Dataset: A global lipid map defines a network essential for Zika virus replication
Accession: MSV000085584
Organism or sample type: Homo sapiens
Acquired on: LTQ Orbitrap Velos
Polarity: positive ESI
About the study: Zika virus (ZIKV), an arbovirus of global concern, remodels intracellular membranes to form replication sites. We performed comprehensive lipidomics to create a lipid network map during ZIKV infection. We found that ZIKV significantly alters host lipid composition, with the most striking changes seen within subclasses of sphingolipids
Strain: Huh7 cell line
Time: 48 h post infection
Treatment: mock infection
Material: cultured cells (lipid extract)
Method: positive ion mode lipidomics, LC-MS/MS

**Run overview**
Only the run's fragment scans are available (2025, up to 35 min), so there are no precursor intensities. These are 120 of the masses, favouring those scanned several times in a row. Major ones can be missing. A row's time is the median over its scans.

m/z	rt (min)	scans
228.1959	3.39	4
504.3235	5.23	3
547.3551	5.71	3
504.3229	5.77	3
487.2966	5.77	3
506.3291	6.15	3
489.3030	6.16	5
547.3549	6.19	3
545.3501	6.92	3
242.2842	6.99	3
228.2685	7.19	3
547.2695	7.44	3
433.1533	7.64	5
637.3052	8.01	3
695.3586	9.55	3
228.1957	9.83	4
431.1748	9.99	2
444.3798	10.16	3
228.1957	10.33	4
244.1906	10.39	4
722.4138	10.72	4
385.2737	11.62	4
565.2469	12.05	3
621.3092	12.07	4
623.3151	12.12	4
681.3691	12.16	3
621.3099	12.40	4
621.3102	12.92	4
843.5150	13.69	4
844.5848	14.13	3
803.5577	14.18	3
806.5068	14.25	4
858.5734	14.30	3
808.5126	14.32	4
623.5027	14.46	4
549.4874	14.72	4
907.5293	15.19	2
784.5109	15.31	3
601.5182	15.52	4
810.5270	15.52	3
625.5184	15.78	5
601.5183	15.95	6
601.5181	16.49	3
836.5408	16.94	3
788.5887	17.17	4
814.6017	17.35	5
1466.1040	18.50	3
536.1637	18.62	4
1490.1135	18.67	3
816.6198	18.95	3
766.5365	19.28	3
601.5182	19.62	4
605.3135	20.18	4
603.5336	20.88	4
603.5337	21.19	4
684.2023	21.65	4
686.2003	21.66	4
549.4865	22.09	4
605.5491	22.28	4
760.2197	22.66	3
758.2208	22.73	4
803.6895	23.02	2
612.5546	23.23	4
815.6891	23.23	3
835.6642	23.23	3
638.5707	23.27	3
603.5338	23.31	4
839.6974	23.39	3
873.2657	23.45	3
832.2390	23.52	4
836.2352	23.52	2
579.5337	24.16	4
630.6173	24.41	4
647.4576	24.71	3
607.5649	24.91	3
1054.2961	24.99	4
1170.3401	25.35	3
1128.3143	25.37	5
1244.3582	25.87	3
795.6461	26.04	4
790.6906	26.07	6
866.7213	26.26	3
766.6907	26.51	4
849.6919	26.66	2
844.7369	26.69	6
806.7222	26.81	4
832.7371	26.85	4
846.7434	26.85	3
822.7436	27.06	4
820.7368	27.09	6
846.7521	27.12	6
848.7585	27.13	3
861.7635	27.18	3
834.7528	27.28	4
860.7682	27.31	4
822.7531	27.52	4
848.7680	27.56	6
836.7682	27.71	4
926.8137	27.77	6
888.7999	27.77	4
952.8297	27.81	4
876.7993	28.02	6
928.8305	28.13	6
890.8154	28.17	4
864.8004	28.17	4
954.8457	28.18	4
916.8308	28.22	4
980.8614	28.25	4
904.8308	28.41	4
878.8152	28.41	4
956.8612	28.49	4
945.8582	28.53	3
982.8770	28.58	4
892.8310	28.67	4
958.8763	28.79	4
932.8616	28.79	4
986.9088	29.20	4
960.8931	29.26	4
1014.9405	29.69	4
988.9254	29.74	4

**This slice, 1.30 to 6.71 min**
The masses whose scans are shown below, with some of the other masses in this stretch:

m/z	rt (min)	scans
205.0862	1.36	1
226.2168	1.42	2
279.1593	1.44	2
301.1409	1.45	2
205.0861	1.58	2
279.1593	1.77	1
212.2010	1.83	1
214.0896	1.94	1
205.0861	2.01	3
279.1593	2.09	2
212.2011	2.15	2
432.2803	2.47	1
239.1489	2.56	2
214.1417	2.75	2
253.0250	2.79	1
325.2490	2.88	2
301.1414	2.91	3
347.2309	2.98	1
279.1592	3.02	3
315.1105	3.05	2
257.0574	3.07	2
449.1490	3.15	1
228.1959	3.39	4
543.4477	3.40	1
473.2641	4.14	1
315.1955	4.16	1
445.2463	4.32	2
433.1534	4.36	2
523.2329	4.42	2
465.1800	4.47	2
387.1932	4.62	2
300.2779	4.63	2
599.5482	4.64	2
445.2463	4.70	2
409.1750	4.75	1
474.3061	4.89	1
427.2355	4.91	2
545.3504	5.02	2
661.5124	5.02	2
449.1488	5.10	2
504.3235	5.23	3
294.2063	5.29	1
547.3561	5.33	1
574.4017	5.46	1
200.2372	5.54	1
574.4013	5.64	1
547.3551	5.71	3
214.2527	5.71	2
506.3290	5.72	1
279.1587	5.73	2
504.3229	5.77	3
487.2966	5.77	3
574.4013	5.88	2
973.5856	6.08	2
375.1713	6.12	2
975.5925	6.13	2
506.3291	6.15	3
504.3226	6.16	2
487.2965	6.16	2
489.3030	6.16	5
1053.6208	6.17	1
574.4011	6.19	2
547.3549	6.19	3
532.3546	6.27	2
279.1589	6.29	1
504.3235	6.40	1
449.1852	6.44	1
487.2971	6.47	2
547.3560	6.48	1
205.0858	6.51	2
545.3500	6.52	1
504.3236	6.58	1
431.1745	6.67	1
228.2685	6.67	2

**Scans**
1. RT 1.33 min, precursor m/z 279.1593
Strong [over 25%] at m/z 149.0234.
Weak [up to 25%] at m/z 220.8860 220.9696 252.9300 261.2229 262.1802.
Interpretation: Ion C16H23O4+, likely [M+H]+ of C16H22O4; structure open. Likely class: Benzene and substituted derivatives. This scan alone may not settle the call.
Annotated peaks:
  149.0234 = C8H5O3+
Structure candidates for C16H22O4 [M+H]+, most likely first:
  Dibutyl phthalate, CCCCOC(=O)c1ccccc1C(=O)OCCCC 0.22
  Diisobutyl phthalate, CC(C)COC(=O)c1ccccc1C(=O)OCC(C)C 0.04
  Octyl hydrogen phthalate, CCCCCCCCOC(=O)c1ccccc1C(=O)O 0.04
  other 0.70

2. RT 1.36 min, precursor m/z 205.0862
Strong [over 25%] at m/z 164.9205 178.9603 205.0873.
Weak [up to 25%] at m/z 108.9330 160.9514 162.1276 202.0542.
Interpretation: Reads as inorganic or metal-containing ion.

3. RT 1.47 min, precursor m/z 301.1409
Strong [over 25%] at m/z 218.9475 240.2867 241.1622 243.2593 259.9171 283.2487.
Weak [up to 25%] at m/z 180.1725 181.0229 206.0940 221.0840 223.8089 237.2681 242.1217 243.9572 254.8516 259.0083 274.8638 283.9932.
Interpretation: Ion formula probably C16H22NaO4+. This scan alone may not settle the call. Much of the strong signal is not assigned to this ion.

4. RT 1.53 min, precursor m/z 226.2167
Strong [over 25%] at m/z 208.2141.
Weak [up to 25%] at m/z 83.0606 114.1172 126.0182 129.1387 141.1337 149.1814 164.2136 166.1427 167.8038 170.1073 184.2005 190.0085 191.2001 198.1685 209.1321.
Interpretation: Unassigned.

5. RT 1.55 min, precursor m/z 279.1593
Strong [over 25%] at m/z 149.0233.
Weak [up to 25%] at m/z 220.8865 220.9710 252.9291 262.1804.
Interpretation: Ion C16H23O4+, likely [M+H]+ of C16H22O4; structure open. Likely class: Benzene and substituted derivatives. This scan alone may not settle the call.
Annotated peaks:
  149.0233 = C8H5O3+

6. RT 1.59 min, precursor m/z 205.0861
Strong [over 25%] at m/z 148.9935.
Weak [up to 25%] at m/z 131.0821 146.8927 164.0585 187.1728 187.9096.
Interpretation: Reads as inorganic or metal-containing ion. This scan alone may not settle the call.

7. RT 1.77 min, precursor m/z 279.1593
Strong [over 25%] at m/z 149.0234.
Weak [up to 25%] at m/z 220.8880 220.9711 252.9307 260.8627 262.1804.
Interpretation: Ion C16H23O4+, likely [M+H]+ of C16H22O4; structure open. Likely class: Benzene and substituted derivatives. This scan alone may not settle the call.
Annotated peaks:
  149.0234 = C8H5O3+
Structure candidates for C16H22O4 [M+H]+, most likely first:
  Octyl hydrogen phthalate, CCCCCCCCOC(=O)c1ccccc1C(=O)O 0.21
  Dibutyl phthalate, CCCCOC(=O)c1ccccc1C(=O)OCCCC 0.03
  other 0.76

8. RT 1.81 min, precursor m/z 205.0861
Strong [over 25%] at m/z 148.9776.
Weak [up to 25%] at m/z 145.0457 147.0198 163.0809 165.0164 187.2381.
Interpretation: Reads as inorganic or metal-containing ion. This scan alone may not settle the call.

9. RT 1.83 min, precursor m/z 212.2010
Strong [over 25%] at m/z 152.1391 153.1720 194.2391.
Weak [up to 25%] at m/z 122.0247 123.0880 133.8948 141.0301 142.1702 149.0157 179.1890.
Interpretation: Ion formula probably C13H26NO+. This scan alone may not settle the call. Much of the strong signal is not assigned to this ion.

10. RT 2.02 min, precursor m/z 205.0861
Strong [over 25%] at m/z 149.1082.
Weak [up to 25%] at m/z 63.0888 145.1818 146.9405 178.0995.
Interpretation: Reads as inorganic or metal-containing ion. This scan alone may not settle the call.

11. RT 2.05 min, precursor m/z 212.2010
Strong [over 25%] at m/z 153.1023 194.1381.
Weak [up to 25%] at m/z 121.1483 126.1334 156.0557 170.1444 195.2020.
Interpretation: Ion formula probably C13H26NO+. This scan alone may not settle the call. Much of the strong signal is not assigned to this ion.

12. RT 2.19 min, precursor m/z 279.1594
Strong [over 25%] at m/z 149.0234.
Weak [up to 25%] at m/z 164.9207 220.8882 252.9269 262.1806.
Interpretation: Ion C16H23O4+, likely [M+H]+ of C16H22O4; structure open. Likely class: Benzene and substituted derivatives. This scan alone may not settle the call.
Annotated peaks:
  149.0234 = C8H5O3+

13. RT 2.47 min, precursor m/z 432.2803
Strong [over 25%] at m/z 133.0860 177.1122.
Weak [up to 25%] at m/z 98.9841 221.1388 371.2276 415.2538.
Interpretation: Nonaethylene glycol, OCCOCCOCCOCCOCCOCCOCCOCCOCCO; C18H38O10, [M+NH4]+. No standard was run. Likely class: Organooxygen compounds.
Annotated peaks:
  133.0860 = C6H13O3+ from *CCOCCOCCO
  177.1122 = C8H17O4+ from *CCOCCOCCOCCO
  221.1388 = C10H21O5+ from *CCOCCOCCOCCOCCO
  415.2538 = C18H39O10+ loss of NH3
Structure candidates for C18H38O10 [M+NH4]+, most likely first:
  Nonaethylene glycol, OCCOCCOCCOCCOCCOCCOCCOCCOCCO 0.92
  other 0.08

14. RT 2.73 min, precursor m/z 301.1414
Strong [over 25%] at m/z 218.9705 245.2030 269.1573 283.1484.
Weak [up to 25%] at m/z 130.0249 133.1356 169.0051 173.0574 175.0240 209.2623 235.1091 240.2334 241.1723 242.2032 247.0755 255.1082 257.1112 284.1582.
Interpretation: Ion formula probably C16H22NaO4+. This ion alone may not settle the call.

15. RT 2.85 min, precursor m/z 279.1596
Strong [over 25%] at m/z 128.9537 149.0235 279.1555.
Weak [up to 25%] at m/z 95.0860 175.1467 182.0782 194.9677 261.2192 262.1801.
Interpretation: Ion C16H23O4+, likely [M+H]+ of C16H22O4; structure open. Likely class: Benzene and substituted derivatives. This scan alone may not settle the call.
Annotated peaks:
  149.0235 = C8H5O3+
Structure candidates for C16H22O4 [M+H]+, most likely first:
  Dibutyl phthalate, CCCCOC(=O)c1ccccc1C(=O)OCCCC 0.29
  Diisobutyl phthalate, CC(C)COC(=O)c1ccccc1C(=O)OCC(C)C 0.09
  MEHP, CCCCC(CC)COC(=O)c1ccccc1C(=O)O 0.06
  Octyl hydrogen phthalate, CCCCCCCCOC(=O)c1ccccc1C(=O)O 0.04
  other 0.52

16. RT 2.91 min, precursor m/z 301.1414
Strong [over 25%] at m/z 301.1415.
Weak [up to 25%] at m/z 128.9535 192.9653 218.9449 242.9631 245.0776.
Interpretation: Ion formula C16H22NaO4+; adduct and structure open. This ion alone may not settle the call.

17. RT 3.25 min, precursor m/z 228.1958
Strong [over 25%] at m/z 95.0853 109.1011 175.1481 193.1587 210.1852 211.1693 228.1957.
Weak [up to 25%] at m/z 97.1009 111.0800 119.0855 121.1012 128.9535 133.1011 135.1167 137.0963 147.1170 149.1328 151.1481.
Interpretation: Ion formula C13H26NO2+; adduct and structure open. Likely class: Fatty Acyls.
Annotated peaks:
  95.0853 = C7H11+
  97.1009 = C7H13+
  109.1011 = C8H13+
  111.0800 = C7H11O+
  119.0855 = C9H11+
  121.1012 = C9H13+
  133.1011 = C10H13+
  135.1167 = C10H15+
  147.1170 = C11H15+
  149.1328 = C11H17+
  151.1481 = C11H19+ loss of C2H7NO2
  175.1481 = C13H19+ loss of 2 H2O + NH3
  193.1587 = C13H21O+ loss of H2O + NH3
  210.1852 = C13H24NO+ loss of H2O
  211.1693 = C13H23O2+ loss of NH3
  228.1957 = C13H26NO2+ (precursor)

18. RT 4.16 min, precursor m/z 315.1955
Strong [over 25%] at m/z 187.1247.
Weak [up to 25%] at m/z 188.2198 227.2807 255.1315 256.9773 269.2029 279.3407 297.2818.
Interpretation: Ion formula probably C20H27O3+. This scan alone may not settle the call. Much of the strong signal is not assigned to this ion.

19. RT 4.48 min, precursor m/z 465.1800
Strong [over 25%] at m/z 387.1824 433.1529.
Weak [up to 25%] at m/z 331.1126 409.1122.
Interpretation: Precursor loses CH4O to 433.1529. Candidate ion formulas, none certain: C29H25N2O4+, score 0.44.

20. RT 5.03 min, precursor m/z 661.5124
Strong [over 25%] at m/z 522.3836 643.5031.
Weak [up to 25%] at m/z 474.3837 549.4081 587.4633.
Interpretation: Precursor loses H2O to 643.5031.

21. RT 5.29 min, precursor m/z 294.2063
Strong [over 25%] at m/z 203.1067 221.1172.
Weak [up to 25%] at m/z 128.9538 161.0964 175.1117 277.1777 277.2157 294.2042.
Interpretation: Ion formula C17H28NO3+; adduct and structure open.
Annotated peaks:
  161.0964 = C11H13O+
  221.1172 = C13H17O3+ loss of C4H11N
  294.2042 = C17H28NO3+ (precursor)

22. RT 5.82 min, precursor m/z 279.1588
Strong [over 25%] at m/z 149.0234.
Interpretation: Ion C16H23O4+, likely [M+H]+ of C16H22O4; structure open. Likely class: Benzene and substituted derivatives.
Annotated peaks:
  149.0234 = C8H5O3+
Structure candidates for C16H22O4 [M+H]+, most likely first:
  Diisobutyl phthalate, CC(C)COC(=O)c1ccccc1C(=O)OCC(C)C 0.29
  Dibutyl phthalate, CCCCOC(=O)c1ccccc1C(=O)OCCCC 0.08
  Octyl hydrogen phthalate, CCCCCCCCOC(=O)c1ccccc1C(=O)O 0.07
  other 0.56

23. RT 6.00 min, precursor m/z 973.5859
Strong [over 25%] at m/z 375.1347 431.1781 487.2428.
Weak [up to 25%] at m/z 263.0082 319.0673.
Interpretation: Ion formula probably C58H87O8P2+. This scan alone may not settle the call.
Annotated peaks:
  263.0082 = C5H13O8P2+

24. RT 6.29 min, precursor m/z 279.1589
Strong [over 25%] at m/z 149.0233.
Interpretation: Ion C16H23O4+, likely [M+H]+ of C16H22O4; structure open. Likely class: Benzene and substituted derivatives.
Annotated peaks:
  149.0233 = C8H5O3+
Structure candidates for C16H22O4 [M+H]+, most likely first:
  Dibutyl phthalate, CCCCOC(=O)c1ccccc1C(=O)OCCCC 0.29
  Diisobutyl phthalate, CC(C)COC(=O)c1ccccc1C(=O)OCC(C)C 0.07
  Octyl hydrogen phthalate, CCCCCCCCOC(=O)c1ccccc1C(=O)O 0.06
  other 0.58

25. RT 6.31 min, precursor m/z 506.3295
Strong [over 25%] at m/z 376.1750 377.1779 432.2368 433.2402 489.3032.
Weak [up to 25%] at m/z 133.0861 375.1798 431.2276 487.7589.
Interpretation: Precursor loses NH3 to 489.3032. Fragments with one fitting formula: 133.0861 C6H13O3+.

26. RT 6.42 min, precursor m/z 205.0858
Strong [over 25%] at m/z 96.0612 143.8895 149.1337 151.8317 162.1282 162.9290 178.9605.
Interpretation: Reads as inorganic or metal-containing ion. This scan alone may not settle the call.

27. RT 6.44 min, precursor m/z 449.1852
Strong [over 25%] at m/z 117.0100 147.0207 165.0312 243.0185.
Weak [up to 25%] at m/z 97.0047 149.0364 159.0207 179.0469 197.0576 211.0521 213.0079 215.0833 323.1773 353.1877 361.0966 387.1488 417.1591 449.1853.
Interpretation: Ion formula probably C20H35O7P2+.
Annotated peaks:
  97.0047 = CH6O3P+
  147.0207 = C5H8O3P+
  149.0364 = C5H10O3P+
  159.0207 = C6H8O3P+
  165.0312 = C5H10O4P+
  179.0469 = C6H12O4P+
  211.0521 = C10H12O3P+
  213.0079 = C5H11O5P2+
  215.0833 = C10H16O3P+
  243.0185 = C6H13O6P2+
  323.1773 = C18H28O3P+
  353.1877 = C19H30O4P+ loss of CH5O3P
  361.0966 = C15H23O6P2+ loss of C5H12O
  387.1488 = C18H29O5P2+ loss of C2H6O2
  417.1591 = C19H31O6P2+ loss of CH4O
  449.1853 = C20H35O7P2+ (precursor)

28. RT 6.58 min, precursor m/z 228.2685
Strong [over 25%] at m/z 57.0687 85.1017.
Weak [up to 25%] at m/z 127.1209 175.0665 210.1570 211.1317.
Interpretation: Ion formula C15H34N+; adduct and structure open. Likely class: Organonitrogen compounds.
Annotated peaks:
  85.1017 = C6H13+

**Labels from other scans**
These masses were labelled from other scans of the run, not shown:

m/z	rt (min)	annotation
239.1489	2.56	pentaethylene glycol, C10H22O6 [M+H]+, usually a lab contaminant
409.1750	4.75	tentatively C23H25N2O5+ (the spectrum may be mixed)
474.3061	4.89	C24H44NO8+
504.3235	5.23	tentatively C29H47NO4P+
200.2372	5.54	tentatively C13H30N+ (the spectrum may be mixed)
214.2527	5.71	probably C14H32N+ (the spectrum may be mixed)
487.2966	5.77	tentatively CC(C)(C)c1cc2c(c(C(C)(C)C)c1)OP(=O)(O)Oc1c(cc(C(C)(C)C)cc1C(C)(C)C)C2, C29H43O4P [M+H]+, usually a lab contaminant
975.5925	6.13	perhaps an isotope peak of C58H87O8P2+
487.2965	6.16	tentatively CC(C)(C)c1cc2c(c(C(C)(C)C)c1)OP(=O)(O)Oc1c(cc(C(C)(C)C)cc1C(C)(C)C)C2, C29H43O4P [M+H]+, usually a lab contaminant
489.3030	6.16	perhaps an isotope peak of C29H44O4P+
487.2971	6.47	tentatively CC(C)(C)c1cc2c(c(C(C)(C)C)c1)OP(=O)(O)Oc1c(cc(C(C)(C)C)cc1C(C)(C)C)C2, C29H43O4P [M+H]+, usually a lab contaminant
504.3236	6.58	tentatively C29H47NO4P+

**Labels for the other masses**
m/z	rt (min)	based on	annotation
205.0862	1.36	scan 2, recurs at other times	probably an inorganic or metal-containing ion (perhaps background, or a peak's tail)
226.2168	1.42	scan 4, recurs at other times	unlabelled (perhaps background, or a peak's tail)
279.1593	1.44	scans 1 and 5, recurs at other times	probably C16H22O4 [M+H]+ (perhaps background, or a peak's tail)
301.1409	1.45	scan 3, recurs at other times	tentatively C16H22NaO4+ (the spectrum may be mixed) (perhaps background, or a peak's tail)
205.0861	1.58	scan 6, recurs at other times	probably an inorganic or metal-containing ion (perhaps background, or a peak's tail)
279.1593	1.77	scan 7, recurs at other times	probably C16H22O4 [M+H]+ (perhaps background, or a peak's tail)
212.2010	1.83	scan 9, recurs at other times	tentatively C13H26NO+ (the spectrum may be mixed) (perhaps background, or a peak's tail)
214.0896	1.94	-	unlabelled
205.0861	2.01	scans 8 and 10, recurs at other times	probably an inorganic or metal-containing ion (perhaps background, or a peak's tail)
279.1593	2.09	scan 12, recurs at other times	probably C16H22O4 [M+H]+ (perhaps background, or a peak's tail)
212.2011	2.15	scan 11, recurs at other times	tentatively C13H26NO+ (the spectrum may be mixed) (perhaps background, or a peak's tail)
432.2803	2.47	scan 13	Nonaethylene glycol, C18H38O10 [M+NH4]+, usually a lab contaminant
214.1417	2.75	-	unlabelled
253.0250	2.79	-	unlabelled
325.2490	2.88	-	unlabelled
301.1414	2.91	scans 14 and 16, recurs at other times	tentatively C16H22NaO4+ (perhaps background, or a peak's tail)
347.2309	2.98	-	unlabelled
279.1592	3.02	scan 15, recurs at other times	probably C16H22O4 [M+H]+ (perhaps background, or a peak's tail)
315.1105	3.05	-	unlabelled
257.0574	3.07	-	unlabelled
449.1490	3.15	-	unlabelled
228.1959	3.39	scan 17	C13H26NO2+
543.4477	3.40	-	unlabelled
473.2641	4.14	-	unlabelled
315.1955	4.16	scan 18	tentatively C20H27O3+ (the spectrum may be mixed)
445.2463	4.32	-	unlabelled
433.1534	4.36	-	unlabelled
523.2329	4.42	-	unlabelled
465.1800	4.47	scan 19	unlabelled
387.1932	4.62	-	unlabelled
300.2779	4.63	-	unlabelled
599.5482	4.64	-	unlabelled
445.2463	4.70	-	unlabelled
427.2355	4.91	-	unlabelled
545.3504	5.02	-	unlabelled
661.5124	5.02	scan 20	unlabelled
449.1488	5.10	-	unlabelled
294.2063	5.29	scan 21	C17H28NO3+
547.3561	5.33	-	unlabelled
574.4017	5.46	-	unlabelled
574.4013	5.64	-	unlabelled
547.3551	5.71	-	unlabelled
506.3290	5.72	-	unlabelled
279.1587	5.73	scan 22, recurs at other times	probably C16H22O4 [M+H]+ (perhaps background, or a peak's tail)
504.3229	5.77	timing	probably [M+NH4]+ of the molecule that gives 487.2966 (C29H43O4P), usually a lab contaminant
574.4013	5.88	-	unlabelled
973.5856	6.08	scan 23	tentatively C58H87O8P2+
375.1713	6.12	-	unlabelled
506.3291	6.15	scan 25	unlabelled
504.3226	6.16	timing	probably [M+NH4]+ of the molecule that gives 487.2965 (C29H43O4P), usually a lab contaminant
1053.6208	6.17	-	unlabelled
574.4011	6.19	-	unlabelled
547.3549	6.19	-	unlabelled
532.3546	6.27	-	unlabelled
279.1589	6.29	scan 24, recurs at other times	probably C16H22O4 [M+H]+ (perhaps background, or a peak's tail)
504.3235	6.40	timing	probably [M+NH4]+ of the molecule that gives 487.2971 (C29H43O4P), usually a lab contaminant
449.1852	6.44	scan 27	tentatively C20H35O7P2+
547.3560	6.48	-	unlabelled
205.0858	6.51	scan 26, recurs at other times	probably an inorganic or metal-containing ion (perhaps background, or a peak's tail)
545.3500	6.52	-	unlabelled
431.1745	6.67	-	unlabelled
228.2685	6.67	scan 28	C15H34N+

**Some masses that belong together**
- At 5.77 min, 2 masses probably come from one molecule, tentatively CC(C)(C)c1cc2c(c(C(C)(C)C)c1)OP(=O)(O)Oc1c(cc(C(C)(C)C)cc1C(C)(C)C)C2 (C29H43O4P), usually a lab contaminant: 487.2966 [M+H]+ and 504.3229 [M+NH4]+.
- At 6.16 min, 2 masses probably come from one molecule, tentatively CC(C)(C)c1cc2c(c(C(C)(C)C)c1)OP(=O)(O)Oc1c(cc(C(C)(C)C)cc1C(C)(C)C)C2 (C29H43O4P), usually a lab contaminant: 487.2965 [M+H]+ and 504.3226 [M+NH4]+.
- At 6.47 min, 2 masses probably come from one molecule, tentatively CC(C)(C)c1cc2c(c(C(C)(C)C)c1)OP(=O)(O)Oc1c(cc(C(C)(C)C)cc1C(C)(C)C)C2 (C29H43O4P), usually a lab contaminant: 487.2971 [M+H]+ and 504.3235 [M+NH4]+.